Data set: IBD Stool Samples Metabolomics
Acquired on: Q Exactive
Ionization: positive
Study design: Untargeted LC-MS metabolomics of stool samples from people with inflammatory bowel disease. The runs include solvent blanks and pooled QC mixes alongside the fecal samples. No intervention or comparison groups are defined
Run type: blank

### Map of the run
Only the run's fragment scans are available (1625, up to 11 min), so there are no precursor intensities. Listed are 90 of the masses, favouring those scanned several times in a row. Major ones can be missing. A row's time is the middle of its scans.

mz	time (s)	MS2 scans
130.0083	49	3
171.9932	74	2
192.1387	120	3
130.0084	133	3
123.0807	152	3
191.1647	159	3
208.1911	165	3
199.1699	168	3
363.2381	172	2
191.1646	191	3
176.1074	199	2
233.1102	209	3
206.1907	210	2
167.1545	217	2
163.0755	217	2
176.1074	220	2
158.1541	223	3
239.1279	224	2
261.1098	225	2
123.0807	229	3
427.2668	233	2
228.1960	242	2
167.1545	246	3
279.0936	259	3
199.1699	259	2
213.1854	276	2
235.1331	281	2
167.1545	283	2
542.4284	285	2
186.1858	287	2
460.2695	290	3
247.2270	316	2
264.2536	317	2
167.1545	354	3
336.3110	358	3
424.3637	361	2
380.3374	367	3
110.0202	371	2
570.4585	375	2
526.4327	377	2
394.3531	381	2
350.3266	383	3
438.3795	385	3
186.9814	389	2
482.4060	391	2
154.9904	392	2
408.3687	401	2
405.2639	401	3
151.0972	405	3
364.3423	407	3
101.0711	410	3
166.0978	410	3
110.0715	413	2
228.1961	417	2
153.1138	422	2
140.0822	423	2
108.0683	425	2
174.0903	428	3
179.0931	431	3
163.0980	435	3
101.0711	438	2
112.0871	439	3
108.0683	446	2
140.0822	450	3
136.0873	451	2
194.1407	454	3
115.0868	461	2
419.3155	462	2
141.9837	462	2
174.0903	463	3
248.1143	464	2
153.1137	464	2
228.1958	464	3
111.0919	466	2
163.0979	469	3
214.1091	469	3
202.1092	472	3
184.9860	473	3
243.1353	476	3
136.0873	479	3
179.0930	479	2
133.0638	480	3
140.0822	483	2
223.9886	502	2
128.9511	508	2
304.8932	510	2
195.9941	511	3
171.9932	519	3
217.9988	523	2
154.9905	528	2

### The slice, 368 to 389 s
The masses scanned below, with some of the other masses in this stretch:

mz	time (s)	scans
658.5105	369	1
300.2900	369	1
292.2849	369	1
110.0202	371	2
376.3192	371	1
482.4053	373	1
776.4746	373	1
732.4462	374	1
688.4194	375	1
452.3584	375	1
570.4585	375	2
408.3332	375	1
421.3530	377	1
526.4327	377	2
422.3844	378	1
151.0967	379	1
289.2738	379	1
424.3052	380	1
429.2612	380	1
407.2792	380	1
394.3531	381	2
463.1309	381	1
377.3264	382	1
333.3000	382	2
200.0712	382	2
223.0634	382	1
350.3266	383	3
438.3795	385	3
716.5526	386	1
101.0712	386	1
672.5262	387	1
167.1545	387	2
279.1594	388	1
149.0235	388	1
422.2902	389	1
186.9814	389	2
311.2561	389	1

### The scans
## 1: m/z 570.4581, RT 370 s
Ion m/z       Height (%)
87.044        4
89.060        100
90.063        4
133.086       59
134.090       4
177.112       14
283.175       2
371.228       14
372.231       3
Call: Ion C29H64NO9+, likely [M+NH4]+ of C29H60O9; structure open. Class: Organooxygen compounds.
Possible structures for C29H60O9 [M+NH4]+ (probability):
- CCCCCCCCCCCC(C)OCCOCCOCCOCCOCCOCCOCCOCCO, p=26%
- CCCCCCCCCCCCCOCCOCCOCCOCCOCCOCCOCCOCCO, p=14%
- CCCCCCCCCCC(CC)OCCOCCOCCOCCOCCOCCOCCOCCO (in silico), p=4%
- CCCCCCC(CCCCCC)OCCOCCOCCOCCOCCOCCOCCOCCO (in silico), p=3%
- something else, p=53%
Peak assignments:
- 89.060 C4H9O2+
- 133.086 C6H13O3+
- 177.112 C8H17O4+
- 371.228 C16H35O9+

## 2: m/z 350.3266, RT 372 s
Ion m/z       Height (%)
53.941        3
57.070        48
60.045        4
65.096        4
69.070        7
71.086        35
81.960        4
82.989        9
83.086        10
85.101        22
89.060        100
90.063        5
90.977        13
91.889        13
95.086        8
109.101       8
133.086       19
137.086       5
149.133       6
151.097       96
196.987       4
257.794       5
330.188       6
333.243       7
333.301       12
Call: [M+NH4]+ of C19H40O4; a weak lead is 2-[2-(2-tridecoxyethoxy)ethoxy]ethanol, CCCCCCCCCCCCCOCCOCCOCCO or something close to it.
Peak assignments:
- 57.070 C4H9+
- 69.070 C5H9+
- 71.086 C5H11+
- 83.086 C6H11+
- 85.101 C6H13+
- 95.086 C7H11+
- 109.101 C8H13+
- 149.133 C11H17+
- 151.097 C6H15O4+
- 333.301 C19H41O4+

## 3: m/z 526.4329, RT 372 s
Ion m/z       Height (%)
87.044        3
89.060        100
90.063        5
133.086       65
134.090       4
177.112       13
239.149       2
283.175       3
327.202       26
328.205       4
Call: Ion C27H60NO8+, likely [M+NH4]+ of C27H56O8; structure open.
Possible structures for C27H56O8 [M+NH4]+ (probability):
- CCCCCCCCCCCCCOCCOCCOCCOCCOCCOCCOCCO, p=19%
- CCCCCCCCCCCC(C)OCCOCCOCCOCCOCCOCCOCCO (in silico), p=10%
- something else, p=71%
Peak assignments:
- 327.202 C14H31O8+

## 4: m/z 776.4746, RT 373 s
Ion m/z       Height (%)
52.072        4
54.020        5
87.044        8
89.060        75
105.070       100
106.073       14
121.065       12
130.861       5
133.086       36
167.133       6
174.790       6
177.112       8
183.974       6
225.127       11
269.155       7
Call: Small ions: 133.086 C6H13O3+, 121.065 C8H9O+, 105.070 C8H9+, 89.060 C4H9O2+, 87.044 C4H7O2+. Possible markers: 133.086 (polyethylene glycol unit), 89.060 (polyethylene glycol unit).

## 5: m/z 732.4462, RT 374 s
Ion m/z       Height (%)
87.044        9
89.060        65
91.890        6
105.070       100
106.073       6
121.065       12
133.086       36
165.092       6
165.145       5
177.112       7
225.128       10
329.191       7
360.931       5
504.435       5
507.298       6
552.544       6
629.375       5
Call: Small ions: 133.086 C6H13O3+, 121.065 C8H9O+, 105.070 C8H9+, 89.060 C4H9O2+, 87.044 C4H7O2+. Possible markers: 133.086 (polyethylene glycol unit), 89.060 (polyethylene glycol unit).

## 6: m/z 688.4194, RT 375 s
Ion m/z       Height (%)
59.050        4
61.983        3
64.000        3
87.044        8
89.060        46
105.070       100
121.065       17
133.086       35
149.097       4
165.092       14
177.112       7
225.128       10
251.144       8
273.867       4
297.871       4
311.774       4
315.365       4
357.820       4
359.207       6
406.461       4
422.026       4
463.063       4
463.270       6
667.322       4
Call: Small ions: 165.092 C10H13O2+, 133.086 C6H13O3+, 121.065 C8H9O+, 105.070 C8H9+, 89.060 C4H9O2+, 87.044 C4H7O2+. Possible markers: 133.086 (polyethylene glycol unit), 89.060 (polyethylene glycol unit). Tentative formulas, best first: C35H63NO10P+, score 0.40.

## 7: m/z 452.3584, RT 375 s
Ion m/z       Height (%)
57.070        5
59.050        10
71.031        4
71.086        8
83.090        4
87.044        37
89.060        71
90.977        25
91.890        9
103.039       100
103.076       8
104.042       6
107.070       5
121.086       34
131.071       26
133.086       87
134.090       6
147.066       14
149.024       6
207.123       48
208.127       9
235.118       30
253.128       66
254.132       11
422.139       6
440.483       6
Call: Ion C23H50NO7+, likely [M+NH4]+ of C23H46O7; structure open. Class: Carboxylic acids and derivatives.
Peak assignments:
- 57.070 C4H9+
- 59.050 C3H7O+
- 71.086 C5H11+
- 87.044 C4H7O2+
- 89.060 C4H9O2+
- 103.039 C4H7O3+
- 103.076 C5H11O2+
- 107.070 C4H11O3+
- 121.086 C5H13O3+
- 131.071 C6H11O3+
- 133.086 C6H13O3+
- 147.066 C6H11O4+
- 207.123 C9H19O5+
- 235.118 C10H19O6+
- 253.128 C10H21O7+

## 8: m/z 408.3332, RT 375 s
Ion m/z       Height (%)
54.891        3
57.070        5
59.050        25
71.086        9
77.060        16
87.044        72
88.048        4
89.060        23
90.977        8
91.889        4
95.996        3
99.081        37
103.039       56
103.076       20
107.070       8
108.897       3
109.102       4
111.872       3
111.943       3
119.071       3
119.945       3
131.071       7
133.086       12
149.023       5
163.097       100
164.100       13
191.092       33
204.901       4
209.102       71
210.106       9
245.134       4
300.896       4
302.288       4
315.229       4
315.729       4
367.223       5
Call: Ion C21H46NO6+, likely [M+NH4]+ of C21H42O6; structure open.
Peak assignments:
- 57.070 C4H9+
- 59.050 C3H7O+
- 71.086 C5H11+
- 77.060 C3H9O2+
- 87.044 C4H7O2+
- 99.081 C6H11O+
- 103.039 C4H7O3+
- 103.076 C5H11O2+
- 107.070 C4H11O3+
- 109.102 C8H13+
- 131.071 C6H11O3+
- 163.097 C7H15O4+
- 191.092 C8H15O5+
- 209.102 C8H17O6+

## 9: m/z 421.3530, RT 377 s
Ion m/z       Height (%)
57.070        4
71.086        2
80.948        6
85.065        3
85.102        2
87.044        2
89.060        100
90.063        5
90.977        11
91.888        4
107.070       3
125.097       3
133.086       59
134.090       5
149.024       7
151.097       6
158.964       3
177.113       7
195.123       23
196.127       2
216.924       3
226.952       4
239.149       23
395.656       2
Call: Ion C23H49O6+, likely [M+H]+ of C23H48O6; structure open.
Possible structures for C23H48O6 [M+H]+ (probability):
- 2-[2-[2-[2-(2-tridecoxyethoxy)ethoxy]ethoxy]ethoxy]ethanol, CCCCCCCCCCCCCOCCOCCOCCOCCOCCO, p=48%
- something else, p=52%
Peak assignments:
- 151.097 C6H15O4+
- 195.123 C8H19O5+
- 239.149 C10H23O6+

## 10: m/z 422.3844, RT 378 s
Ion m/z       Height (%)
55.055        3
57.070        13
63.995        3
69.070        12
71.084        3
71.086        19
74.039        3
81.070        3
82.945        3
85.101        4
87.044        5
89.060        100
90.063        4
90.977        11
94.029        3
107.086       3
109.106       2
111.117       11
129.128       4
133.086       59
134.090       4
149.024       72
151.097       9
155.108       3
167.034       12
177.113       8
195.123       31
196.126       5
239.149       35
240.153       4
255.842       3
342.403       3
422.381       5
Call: Tentative composition C23H52NO5+.
Peak assignments:
- 57.070 C4H9+
- 69.070 C5H9+
- 71.086 C5H11+
- 87.044 C4H7O2+
- 111.117 C8H15+
- 129.128 C8H17O+
- 151.097 C6H15O4+
- 195.123 C8H19O5+
- 422.381 C23H52NO5+ precursor

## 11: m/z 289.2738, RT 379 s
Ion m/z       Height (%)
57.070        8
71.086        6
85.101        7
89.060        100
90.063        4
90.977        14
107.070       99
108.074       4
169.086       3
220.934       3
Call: Ion C17H37O3+, likely [M+H]+ of C17H36O3; structure open.
Possible structures for C17H36O3 [M+H]+ (probability):
- 2-(2-tridecoxyethoxy)ethanol, CCCCCCCCCCCCCOCCOCCO, p=41%
- 2-[2-(11-methyldodecoxy)ethoxy]ethanol, CC(C)CCCCCCCCCCOCCOCCO, p=4%
- something else, p=55%
Peak assignments:
- 57.070 C4H9+
- 71.086 C5H11+
- 85.101 C6H13+
- 107.070 C4H11O3+

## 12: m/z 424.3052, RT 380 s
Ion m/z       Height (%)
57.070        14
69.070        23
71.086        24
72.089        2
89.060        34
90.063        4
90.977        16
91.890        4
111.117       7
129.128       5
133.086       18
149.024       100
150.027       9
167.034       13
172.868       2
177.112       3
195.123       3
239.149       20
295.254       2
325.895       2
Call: Ion C24H42NO5+, likely [M+NH4]+ of C24H38O5; structure open. Class: Benzene and substituted derivatives.
Peak assignments:
- 57.070 C4H9+
- 69.070 C5H9+
- 71.086 C5H11+
- 111.117 C8H15+
- 129.128 C8H17O+
- 149.024 C8H5O3+
- 167.034 C8H7O4+

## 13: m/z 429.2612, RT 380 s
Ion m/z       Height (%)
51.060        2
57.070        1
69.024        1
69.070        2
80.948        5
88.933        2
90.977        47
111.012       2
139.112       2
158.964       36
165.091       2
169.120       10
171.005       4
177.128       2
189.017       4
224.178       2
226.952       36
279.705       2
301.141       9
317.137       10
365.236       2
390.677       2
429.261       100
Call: Elutes with scan 8, and together they fit one molecule, C21H42O6, as [M+NH4]+ there and [M+K]+ here. From this scan alone: Ion C24H38NaO5+, likely [M+Na]+ of C24H38O5; structure open.

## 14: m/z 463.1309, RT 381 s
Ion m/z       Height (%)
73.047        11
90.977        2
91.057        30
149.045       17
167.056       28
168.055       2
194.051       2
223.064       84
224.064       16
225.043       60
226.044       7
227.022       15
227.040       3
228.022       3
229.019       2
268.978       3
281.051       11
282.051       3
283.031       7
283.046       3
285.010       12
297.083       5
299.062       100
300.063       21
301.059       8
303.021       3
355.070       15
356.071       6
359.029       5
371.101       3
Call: [M+H-2H2O]+ of C23H25F3N2O5S; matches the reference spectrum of CC1CN(c2ccc(OC(F)(F)F)cc2)CC(C)N1S(=O)(=O)c1cccc2c1CC(C(=O)O)C2. A positional isomer or stereoisomer could give the same spectrum.
Peak assignments:
- 91.057 C4H11S+
- 281.051 C16H11NO2S+•
- 297.083 C20H10FN2+
- 299.062 C16H13NO3S+•
- 303.021 C15H6F3N2S+
- 355.070 C19H10F3N2O2+
- 359.029 C17H9F2N2O3S+

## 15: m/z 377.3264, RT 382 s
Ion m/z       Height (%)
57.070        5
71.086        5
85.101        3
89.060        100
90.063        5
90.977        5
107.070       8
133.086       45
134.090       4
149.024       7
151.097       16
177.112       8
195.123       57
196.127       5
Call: Ion C21H45O5+, likely [M+H]+ of C21H44O5; structure open. Class: Organooxygen compounds.
Possible structures for C21H44O5 [M+H]+ (probability):
- 2-[2-[2-(2-tridecoxyethoxy)ethoxy]ethoxy]ethanol, CCCCCCCCCCCCCOCCOCCOCCOCCO, p=46%
- 2-[2-[2-[2-(11-methyldodecoxy)ethoxy]ethoxy]ethoxy]ethanol, CC(C)CCCCCCCCCCOCCOCCOCCOCCO, p=3%
- something else, p=51%
Peak assignments:
- 57.070 C4H9+
- 71.086 C5H11+
- 107.070 C4H11O3+
- 151.097 C6H15O4+
- 195.123 C8H19O5+

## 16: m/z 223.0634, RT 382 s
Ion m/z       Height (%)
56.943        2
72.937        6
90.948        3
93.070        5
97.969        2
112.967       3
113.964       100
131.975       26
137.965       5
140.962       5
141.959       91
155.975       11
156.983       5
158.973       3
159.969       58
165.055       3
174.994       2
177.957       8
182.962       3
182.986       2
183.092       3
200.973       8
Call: Reads as inorganic or metal-containing ion.

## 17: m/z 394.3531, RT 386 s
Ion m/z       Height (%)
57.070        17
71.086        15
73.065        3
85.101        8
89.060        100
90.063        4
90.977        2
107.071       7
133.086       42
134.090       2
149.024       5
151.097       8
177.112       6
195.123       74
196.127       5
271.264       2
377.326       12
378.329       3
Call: Appears at about the same time as scan 15, and the two masses fit one molecule, C21H44O5, as [M+H]+ there and [M+NH4]+ here. So this ion is probably C21H48NO5+.
Peak assignments:
- 57.070 C4H9+
- 71.086 C5H11+
- 85.101 C6H13+
- 107.071 C4H11O3+
- 151.097 C6H15O4+
- 195.123 C8H19O5+
- 377.326 C21H45O5+

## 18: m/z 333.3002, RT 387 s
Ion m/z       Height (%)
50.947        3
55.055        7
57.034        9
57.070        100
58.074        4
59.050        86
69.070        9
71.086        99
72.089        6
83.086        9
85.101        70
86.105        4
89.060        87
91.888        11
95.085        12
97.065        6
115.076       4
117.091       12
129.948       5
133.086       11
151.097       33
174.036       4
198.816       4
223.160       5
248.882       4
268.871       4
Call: This mass peaks at the same time as that of scan 2, and together they fit one molecule, C19H40O4, as [M+NH4]+ there and [M+H]+ here. So this ion is probably C19H41O4+.
Peak assignments:
- 55.055 C4H7+
- 57.034 C3H5O+
- 57.070 C4H9+
- 59.050 C3H7O+
- 69.070 C5H9+
- 71.086 C5H11+
- 83.086 C6H11+
- 85.101 C6H13+
- 95.085 C7H11+
- 97.065 C6H9O+
- 115.076 C6H11O2+
- 117.091 C6H13O2+
- 151.097 C6H15O4+

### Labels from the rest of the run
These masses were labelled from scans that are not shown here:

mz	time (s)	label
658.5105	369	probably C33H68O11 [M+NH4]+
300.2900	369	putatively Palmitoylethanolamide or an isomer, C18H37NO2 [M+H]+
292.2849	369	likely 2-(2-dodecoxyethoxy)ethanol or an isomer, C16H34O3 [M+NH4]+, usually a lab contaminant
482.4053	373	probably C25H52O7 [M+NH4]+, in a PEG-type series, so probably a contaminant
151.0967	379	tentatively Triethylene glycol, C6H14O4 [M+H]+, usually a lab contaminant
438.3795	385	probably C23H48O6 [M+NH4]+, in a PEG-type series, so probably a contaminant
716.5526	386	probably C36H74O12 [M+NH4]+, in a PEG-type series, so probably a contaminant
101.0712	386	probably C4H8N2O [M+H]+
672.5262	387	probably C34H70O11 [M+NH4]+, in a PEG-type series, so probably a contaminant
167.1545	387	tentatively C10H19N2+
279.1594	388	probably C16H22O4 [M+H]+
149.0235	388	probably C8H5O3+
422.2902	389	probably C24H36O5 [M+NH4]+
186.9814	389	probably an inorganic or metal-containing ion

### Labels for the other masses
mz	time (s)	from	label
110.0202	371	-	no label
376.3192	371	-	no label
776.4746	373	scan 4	no label
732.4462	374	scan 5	no label
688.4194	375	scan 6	no label
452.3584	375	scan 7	probably C23H46O7 [M+NH4]+
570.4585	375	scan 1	probably C29H60O9 [M+NH4]+, in a PEG-type series, so probably a contaminant
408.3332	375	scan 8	probably C21H42O6 [M+NH4]+
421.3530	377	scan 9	probably C23H48O6 [M+H]+
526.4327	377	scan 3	probably C27H56O8 [M+NH4]+, in a PEG-type series, so probably a contaminant
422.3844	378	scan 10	tentatively C23H52NO5+
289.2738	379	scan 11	probably C17H36O3 [M+H]+
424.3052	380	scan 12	probably C24H38O5 [M+NH4]+
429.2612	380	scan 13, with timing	probably C24H38O5 [M+Na]+, though it may just be [M+K]+ of the molecule that gives 408.3332 (C21H42O6)
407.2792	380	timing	probably [M+H]+ of the molecule that gives 424.3052 (C24H38O5)
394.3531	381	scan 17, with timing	probably [M+NH4]+ of the molecule that gives 377.3264 (C21H44O5)
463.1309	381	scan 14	putatively CC1CN(c2ccc(OC(F)(F)F)cc2)CC(C)N1S(=O)(=O)c1cccc2c1CC(C(=O)O)C2, C23H25F3N2O5S [M+H-2H2O]+
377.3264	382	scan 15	probably C21H44O5 [M+H]+
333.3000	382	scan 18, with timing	probably [M+H]+ of the molecule that gives 350.3266 (tentatively 2-[2-(2-tridecoxyethoxy)ethoxy]ethanol or an isomer), usually a lab contaminant
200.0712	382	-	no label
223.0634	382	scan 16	probably an inorganic or metal-containing ion
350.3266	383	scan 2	tentatively 2-[2-(2-tridecoxyethoxy)ethoxy]ethanol or an isomer, C19H40O4 [M+NH4]+, usually a lab contaminant
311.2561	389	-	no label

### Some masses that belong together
- At 380 s, 2 masses probably come from one molecule, C24H38O5: 424.3052 [M+NH4]+ and 407.2792 [M+H]+.
- At 382 s, 2 masses probably come from one molecule, C21H44O5: 377.3264 [M+H]+ and 394.3531 [M+NH4]+.
- At 383 s, 2 masses probably come from one molecule, tentatively 2-[2-(2-tridecoxyethoxy)ethoxy]ethanol or an isomer (C19H40O4), usually a lab contaminant: 350.3266 [M+NH4]+ and 333.3000 [M+H]+.